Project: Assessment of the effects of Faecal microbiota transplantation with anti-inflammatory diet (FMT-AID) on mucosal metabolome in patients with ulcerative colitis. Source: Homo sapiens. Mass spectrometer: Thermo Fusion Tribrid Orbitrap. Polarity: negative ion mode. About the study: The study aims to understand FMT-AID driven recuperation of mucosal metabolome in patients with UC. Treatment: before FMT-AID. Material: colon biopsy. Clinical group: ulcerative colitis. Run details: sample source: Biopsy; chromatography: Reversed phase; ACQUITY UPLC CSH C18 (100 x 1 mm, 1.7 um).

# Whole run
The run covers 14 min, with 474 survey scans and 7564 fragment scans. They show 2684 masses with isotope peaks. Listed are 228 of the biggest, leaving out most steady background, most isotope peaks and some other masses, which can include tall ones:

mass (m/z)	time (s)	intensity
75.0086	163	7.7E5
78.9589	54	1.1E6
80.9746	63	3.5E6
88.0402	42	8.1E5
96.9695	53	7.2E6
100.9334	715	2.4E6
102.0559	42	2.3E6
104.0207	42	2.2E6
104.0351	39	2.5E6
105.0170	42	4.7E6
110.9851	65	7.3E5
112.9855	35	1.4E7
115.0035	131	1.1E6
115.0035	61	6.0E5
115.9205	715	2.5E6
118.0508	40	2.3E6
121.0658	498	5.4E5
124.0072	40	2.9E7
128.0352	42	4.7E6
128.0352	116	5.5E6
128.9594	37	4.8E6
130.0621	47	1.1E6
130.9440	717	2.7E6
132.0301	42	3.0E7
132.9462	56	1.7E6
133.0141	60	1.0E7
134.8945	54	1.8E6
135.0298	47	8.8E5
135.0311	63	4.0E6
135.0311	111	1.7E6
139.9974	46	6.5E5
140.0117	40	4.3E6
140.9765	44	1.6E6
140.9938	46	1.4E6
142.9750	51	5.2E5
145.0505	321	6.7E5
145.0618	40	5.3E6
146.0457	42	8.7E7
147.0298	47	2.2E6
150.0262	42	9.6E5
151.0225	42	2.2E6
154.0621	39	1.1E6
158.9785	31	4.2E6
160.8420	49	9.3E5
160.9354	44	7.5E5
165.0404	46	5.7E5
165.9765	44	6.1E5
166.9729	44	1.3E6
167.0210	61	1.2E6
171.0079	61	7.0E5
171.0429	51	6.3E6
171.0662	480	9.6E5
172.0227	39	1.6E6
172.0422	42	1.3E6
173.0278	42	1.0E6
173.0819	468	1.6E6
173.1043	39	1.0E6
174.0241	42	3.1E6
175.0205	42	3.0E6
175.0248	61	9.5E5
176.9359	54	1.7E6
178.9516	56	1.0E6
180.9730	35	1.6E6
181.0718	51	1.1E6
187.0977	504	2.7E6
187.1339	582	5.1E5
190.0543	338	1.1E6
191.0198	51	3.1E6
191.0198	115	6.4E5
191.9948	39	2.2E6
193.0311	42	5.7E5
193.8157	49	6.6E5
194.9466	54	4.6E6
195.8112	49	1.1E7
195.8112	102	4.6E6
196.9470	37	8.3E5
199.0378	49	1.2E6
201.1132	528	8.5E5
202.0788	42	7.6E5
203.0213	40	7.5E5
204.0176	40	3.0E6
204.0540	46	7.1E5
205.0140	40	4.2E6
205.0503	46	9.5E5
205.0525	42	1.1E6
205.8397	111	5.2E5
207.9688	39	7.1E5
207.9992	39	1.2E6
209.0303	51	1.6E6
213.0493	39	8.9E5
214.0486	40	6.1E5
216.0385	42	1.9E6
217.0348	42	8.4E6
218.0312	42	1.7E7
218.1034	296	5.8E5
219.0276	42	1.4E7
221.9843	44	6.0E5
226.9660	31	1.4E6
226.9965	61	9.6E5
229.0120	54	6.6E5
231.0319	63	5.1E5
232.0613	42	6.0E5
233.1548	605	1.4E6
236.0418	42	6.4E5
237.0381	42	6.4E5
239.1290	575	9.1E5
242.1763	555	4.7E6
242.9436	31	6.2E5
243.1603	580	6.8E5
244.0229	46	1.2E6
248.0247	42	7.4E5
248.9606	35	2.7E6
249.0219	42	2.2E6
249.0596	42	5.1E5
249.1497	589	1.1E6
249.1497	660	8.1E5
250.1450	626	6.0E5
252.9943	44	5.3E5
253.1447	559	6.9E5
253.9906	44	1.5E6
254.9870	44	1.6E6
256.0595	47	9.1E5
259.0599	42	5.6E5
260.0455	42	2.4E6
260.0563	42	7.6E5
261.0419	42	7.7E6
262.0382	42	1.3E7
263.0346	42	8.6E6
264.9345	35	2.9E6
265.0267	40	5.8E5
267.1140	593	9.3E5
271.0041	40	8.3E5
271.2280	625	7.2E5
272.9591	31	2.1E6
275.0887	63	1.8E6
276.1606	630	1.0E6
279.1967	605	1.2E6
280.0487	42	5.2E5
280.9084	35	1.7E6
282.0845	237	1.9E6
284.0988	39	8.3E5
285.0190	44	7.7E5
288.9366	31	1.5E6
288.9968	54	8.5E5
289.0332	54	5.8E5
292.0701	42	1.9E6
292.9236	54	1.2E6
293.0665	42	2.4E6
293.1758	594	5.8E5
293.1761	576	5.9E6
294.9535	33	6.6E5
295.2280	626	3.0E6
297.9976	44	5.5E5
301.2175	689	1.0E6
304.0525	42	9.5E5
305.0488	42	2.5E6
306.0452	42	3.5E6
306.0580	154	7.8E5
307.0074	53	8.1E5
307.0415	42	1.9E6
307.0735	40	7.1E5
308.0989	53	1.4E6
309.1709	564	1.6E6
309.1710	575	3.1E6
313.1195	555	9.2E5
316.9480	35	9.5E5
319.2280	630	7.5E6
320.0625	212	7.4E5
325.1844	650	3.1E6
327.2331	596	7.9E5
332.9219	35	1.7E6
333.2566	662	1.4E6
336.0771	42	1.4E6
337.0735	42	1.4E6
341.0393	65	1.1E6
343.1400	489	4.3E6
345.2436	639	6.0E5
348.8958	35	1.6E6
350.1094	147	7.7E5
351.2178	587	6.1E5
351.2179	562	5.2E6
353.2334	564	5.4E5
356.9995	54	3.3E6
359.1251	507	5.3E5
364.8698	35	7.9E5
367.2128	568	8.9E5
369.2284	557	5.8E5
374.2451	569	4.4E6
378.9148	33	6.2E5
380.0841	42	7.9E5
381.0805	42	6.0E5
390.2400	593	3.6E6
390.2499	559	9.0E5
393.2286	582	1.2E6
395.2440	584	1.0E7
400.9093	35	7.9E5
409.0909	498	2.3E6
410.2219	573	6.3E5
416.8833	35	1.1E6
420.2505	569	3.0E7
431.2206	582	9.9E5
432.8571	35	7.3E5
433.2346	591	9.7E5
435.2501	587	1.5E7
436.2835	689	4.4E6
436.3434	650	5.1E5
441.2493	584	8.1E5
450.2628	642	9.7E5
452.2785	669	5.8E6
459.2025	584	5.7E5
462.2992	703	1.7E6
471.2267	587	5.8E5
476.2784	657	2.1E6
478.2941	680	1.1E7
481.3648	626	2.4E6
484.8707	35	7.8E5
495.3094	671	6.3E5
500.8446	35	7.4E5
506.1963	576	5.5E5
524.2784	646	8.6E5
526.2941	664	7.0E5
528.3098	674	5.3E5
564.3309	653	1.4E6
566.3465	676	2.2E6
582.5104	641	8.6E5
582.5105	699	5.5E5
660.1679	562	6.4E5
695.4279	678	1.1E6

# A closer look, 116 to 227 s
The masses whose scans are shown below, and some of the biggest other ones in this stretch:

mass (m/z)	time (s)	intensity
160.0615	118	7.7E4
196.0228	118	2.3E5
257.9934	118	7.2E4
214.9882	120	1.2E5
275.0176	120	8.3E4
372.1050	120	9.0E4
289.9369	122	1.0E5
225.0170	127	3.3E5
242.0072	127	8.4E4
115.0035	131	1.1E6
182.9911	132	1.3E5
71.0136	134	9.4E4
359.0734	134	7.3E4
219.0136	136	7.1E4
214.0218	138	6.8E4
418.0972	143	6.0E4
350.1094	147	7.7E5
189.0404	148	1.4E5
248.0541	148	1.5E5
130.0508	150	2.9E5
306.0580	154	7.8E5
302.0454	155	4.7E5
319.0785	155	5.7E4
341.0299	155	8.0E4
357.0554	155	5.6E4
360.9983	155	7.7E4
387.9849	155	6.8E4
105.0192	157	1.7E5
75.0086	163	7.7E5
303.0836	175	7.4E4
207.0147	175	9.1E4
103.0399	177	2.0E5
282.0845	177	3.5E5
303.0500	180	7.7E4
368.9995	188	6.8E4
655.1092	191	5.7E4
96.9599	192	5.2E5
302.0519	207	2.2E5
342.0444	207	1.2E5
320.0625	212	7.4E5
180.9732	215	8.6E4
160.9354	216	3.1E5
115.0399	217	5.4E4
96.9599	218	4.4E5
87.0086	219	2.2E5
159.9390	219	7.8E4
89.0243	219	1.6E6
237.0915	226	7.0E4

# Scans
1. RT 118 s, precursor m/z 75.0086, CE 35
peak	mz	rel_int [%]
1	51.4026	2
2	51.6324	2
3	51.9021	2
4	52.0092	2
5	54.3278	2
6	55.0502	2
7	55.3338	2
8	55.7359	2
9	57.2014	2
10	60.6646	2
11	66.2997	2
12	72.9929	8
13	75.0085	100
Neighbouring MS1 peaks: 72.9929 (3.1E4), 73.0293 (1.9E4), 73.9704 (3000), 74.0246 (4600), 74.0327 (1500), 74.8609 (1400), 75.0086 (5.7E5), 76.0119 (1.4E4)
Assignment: Tentative composition C2H3O3-. Possibly formed in the source.

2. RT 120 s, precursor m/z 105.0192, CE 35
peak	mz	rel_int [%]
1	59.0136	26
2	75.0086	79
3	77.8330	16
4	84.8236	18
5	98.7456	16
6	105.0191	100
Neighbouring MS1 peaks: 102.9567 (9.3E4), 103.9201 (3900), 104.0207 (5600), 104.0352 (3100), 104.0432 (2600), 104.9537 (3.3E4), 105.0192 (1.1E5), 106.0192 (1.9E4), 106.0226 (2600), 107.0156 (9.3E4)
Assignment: The ion is C3H5O4-.
Annotated peaks: 59.0136 C2H3O2- loss of CH2O2; 75.0086 C2H3O3- loss of CH2O; 105.0191 C3H5O4- precursor

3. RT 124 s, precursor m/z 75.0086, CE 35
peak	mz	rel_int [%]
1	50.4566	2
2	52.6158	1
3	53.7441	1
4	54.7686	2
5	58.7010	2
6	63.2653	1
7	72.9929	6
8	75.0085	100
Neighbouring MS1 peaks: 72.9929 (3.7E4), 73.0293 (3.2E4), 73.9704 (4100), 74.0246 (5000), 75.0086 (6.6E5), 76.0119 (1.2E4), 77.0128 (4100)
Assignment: The ion is C2H3O3-. A better scan would help confirm this.

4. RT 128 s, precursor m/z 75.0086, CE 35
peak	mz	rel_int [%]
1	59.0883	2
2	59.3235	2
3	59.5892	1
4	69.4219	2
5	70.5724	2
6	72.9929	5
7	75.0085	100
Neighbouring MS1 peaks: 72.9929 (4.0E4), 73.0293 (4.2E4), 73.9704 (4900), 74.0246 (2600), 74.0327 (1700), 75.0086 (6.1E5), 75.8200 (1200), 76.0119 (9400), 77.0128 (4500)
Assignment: Tentative composition C2H3O3-.

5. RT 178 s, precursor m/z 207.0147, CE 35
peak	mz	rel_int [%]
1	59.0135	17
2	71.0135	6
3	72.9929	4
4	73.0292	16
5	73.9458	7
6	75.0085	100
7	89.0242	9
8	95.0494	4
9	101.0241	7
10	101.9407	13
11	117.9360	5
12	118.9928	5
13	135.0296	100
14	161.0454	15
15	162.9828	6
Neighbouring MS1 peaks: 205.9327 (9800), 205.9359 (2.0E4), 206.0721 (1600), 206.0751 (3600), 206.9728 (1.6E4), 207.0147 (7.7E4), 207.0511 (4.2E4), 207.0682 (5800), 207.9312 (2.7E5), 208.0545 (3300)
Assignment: C6H7O8-; most likely C6H8O8 as [M-H]-. No structure assigned.
Annotated peaks: 59.0135 C2H3O2- loss of C4H4O6; 71.0135 C3H3O2- loss of C3H4O6; 72.9929 C2HO3- loss of C4H6O5; 73.0292 C3H5O2- loss of C3H2O6; 75.0085 C2H3O3- loss of C4H4O5; 89.0242 C3H5O3- loss of C3H2O5; 101.0241 C4H5O3- loss of C2H2O5; 135.0296 C4H7O5- loss of C2O3
Candidates for C6H8O8 [M-H]-, with the chance of each: 3,4-dihydroxy-2-oxalooxybutanoic acid, O=C(O)C(=O)OC(C(=O)O)C(O)CO (0.37); 2,3-dihydroxy-4-oxalooxybutanoic acid, O=C(O)C(=O)OCC(O)C(O)C(=O)O (in silico) (0.07); 2,4-dihydroxy-3-oxalooxybutanoic acid, O=C(O)C(=O)OC(CO)C(O)C(=O)O (in silico) (0.03); none of these (0.53)

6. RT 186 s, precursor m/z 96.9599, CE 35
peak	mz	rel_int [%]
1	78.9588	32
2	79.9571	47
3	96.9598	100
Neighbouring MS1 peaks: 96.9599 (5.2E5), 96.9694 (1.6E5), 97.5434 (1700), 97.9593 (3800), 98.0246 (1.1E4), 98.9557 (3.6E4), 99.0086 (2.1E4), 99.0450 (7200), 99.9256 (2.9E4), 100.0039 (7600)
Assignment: The ion is HO4S-. Possibly formed in the source.

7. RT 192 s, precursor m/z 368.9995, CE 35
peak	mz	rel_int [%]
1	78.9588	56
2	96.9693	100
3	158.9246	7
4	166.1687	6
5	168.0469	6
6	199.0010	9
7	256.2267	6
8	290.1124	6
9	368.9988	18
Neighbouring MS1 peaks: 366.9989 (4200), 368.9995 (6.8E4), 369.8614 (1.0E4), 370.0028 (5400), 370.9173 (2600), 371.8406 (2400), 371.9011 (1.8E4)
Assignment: C7H15O13P2-; most likely C7H16O13P2 as [M-H]-. No structure assigned.
Annotated peaks: 78.9588 O3P-; 96.9693 H2O4P-; 199.0010 C4H8O7P- loss of C3H7O6P; 368.9988 C7H15O13P2- precursor
Candidates for C7H16O13P2 [M-H]-, with the chance of each: sedoheptulose 1,7-bisphosphate, O=C(COP(=O)(O)O)C(O)C(O)C(O)C(O)COP(=O)(O)O (0.15); O=P(O)(O)OCC1OC(O)(COP(=O)(O)O)C(O)C(O)C1O (in silico) (0.09); O=C(CO)C(O)C(O)C(O)C(O)COP(=O)(O)OP(=O)(O)O (0.06); glycero-manno-heptose 1,7-bisphosphate, O=P(O)(O)OCC(O)C1OC(OP(=O)(O)O)C(O)C(O)C1O (0.04); none of these (0.66)

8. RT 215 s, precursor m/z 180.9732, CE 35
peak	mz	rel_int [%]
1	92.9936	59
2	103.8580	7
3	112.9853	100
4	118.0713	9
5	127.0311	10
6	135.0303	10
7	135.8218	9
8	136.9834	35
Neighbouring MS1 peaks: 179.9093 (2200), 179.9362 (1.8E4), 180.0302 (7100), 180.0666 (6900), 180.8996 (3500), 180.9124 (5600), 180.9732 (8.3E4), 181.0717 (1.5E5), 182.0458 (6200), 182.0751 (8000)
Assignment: [M-H+HCOONa]- of C2HF3O2, probably Trifluoroacetic acid, O=C(O)C(F)(F)F. This ion alone may not settle the call. The spectrum may be mixed.
Annotated peaks: 112.9853 C2F3O2- loss of CHNaO2; 136.9834 C2HF3NaO2- loss of CO2

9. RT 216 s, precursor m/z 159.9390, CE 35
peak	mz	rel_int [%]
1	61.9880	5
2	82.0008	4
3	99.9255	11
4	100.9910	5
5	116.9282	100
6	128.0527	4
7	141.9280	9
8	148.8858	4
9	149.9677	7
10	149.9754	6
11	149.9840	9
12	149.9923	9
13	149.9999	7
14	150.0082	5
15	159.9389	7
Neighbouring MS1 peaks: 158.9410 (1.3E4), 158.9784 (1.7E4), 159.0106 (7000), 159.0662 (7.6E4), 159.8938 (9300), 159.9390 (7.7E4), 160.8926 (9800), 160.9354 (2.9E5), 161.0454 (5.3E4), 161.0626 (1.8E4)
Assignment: Likely inorganic or metal-containing ion.

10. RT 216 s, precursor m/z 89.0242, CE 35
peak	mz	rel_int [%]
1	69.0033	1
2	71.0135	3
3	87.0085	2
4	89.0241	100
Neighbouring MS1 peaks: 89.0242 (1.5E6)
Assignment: Tentative composition C3H5O3-.
Annotated peaks: 71.0135 C3H3O2- loss of H2O; 89.0241 C3H5O3- precursor
Candidates for C3H6O3 [M-H]-, with the chance of each: 1,1-dihydroxypropan-2-one, CC(=O)C(O)O (0.07); Dihydroxyacetone, O=C(CO)CO (0.03); Lactic acid, CC(O)C(=O)O (0.03); none of these (0.87)

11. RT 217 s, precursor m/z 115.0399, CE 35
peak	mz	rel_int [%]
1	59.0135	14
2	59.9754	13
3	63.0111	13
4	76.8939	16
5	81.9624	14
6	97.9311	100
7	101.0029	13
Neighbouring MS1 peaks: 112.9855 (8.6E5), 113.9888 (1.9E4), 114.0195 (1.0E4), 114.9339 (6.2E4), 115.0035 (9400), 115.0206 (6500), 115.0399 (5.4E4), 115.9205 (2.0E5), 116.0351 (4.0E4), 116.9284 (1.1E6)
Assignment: Tentative composition C5H7O3-. A better scan would help confirm this. Some main peaks are unassigned, so the spectrum may be mixed. The spectrum may be mixed.

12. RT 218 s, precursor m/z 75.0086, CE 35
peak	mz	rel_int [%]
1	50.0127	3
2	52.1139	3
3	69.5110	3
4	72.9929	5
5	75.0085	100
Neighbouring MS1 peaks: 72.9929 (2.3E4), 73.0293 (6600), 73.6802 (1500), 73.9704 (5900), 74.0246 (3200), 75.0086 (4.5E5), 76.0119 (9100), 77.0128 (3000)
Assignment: The ion is C2H3O3-. A better scan would help confirm this.

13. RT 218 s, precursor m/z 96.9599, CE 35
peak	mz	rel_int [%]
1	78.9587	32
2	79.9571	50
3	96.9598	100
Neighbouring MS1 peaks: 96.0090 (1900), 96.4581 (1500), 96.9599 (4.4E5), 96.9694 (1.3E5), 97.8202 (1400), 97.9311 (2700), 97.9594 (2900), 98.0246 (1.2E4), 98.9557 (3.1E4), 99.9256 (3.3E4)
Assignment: The ion is HO4S-. Possibly formed in the source.

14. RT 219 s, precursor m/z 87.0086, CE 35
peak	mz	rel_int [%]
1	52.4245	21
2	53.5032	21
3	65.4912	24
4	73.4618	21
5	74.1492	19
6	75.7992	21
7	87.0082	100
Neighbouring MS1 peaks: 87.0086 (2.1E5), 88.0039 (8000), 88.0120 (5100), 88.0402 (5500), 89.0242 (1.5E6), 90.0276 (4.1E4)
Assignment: The ion is C3H3O3-. Possibly formed in the source. Some main peaks are unassigned, so the spectrum may be mixed.

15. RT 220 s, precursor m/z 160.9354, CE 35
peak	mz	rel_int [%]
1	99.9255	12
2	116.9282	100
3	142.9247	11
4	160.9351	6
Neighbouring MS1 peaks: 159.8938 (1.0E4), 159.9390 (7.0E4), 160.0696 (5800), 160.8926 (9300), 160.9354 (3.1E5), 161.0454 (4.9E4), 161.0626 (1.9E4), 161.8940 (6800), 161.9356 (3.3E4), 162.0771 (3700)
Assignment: Likely inorganic or metal-containing ion.

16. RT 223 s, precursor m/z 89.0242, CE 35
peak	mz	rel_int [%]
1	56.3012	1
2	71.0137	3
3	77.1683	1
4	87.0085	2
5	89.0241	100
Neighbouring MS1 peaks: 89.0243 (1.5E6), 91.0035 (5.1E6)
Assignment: C3H5O3-; most likely C3H6O3 as [M-H]-. No structure assigned.

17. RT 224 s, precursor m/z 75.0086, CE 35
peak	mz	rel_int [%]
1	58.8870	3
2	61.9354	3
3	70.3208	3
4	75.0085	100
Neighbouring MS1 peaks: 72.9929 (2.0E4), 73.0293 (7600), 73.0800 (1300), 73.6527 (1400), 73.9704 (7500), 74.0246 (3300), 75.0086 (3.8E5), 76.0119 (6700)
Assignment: The ion is C2H3O3-. A better scan would help confirm this.

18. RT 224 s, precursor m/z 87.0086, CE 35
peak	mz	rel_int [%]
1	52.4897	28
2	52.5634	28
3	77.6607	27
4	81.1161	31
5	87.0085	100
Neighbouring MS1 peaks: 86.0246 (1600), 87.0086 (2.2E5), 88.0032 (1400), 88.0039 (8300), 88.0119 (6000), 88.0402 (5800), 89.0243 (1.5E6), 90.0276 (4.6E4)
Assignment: The ion is C3H3O3-. Possibly formed in the source. Some main peaks are unassigned, so the spectrum may be mixed.

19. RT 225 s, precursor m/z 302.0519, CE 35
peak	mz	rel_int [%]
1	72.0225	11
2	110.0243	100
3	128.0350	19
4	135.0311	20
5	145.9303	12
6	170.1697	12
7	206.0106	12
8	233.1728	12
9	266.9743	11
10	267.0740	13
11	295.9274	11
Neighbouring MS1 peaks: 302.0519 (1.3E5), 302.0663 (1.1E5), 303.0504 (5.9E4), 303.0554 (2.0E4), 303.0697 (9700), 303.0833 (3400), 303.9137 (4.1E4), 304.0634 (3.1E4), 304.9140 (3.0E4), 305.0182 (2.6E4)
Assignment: Tentative composition C11H12NO9-. A better scan would help confirm this.
Annotated peaks: 110.0243 C5H4NO2- loss of C6H8O7; 128.0350 C5H6NO3- loss of C6H6O6

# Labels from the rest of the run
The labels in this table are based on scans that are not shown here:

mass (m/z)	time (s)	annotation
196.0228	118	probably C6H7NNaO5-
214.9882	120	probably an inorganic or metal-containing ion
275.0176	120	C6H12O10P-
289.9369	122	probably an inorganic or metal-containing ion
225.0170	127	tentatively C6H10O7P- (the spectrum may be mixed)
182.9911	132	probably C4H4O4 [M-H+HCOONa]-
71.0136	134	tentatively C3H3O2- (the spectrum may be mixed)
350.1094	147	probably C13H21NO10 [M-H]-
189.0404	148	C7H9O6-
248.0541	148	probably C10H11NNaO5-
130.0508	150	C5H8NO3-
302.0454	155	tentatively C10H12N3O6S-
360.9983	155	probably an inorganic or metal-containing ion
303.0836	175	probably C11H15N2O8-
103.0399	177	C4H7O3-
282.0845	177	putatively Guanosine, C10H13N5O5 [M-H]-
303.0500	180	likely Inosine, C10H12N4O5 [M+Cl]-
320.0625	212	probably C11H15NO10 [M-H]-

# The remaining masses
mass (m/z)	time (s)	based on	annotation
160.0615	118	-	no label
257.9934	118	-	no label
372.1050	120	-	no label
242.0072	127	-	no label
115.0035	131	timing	probably [M-H]- of the molecule that gives 182.9911 (C4H4O4)
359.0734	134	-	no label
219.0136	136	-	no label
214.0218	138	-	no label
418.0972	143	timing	probably [M-H+HCOONa]- of the molecule that gives 350.1094 (C13H21NO10)
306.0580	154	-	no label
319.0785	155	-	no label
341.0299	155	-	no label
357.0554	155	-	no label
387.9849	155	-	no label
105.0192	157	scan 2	C3H5O4-
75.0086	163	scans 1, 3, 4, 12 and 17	tentatively C2H3O3-
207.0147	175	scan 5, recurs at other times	probably C6H8O8 [M-H]- (perhaps background, or a peak's tail)
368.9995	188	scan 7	probably C7H16O13P2 [M-H]-
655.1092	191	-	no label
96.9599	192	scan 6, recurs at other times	probably HO4S- (perhaps background, or a peak's tail)
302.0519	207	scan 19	tentatively C11H12NO9-
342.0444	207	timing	probably [M+Na-2H]- of the molecule that gives 320.0625 (C11H15NO10)
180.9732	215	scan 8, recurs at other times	likely Trifluoroacetic acid, C2HF3O2 [M-H+HCOONa]- (the spectrum may be mixed), usually a lab contaminant (perhaps background, or a peak's tail)
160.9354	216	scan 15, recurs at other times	probably an inorganic or metal-containing ion (perhaps background, or a peak's tail)
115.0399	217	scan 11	tentatively C5H7O3- (the spectrum may be mixed)
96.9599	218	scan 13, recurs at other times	probably HO4S- (perhaps background, or a peak's tail)
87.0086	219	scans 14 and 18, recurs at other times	probably C3H3O3- (the spectrum may be mixed) (perhaps background, or a peak's tail)
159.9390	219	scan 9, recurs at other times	probably an inorganic or metal-containing ion (perhaps background, or a peak's tail)
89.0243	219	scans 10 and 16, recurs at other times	probably C3H6O3 [M-H]- (perhaps background, or a peak's tail)
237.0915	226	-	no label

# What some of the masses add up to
- At 132 s, 2 masses probably come from one molecule, C4H4O4: 182.9911 [M-H+HCOONa]- and 115.0035 [M-H]-.
- At 147 s, 2 masses probably come from one molecule, C13H21NO10: 350.1094 [M-H]- and 418.0972 [M-H+HCOONa]-.
- At 212 s, 2 masses probably come from one molecule, C11H15NO10: 320.0625 [M-H]- and 342.0444 [M+Na-2H]-.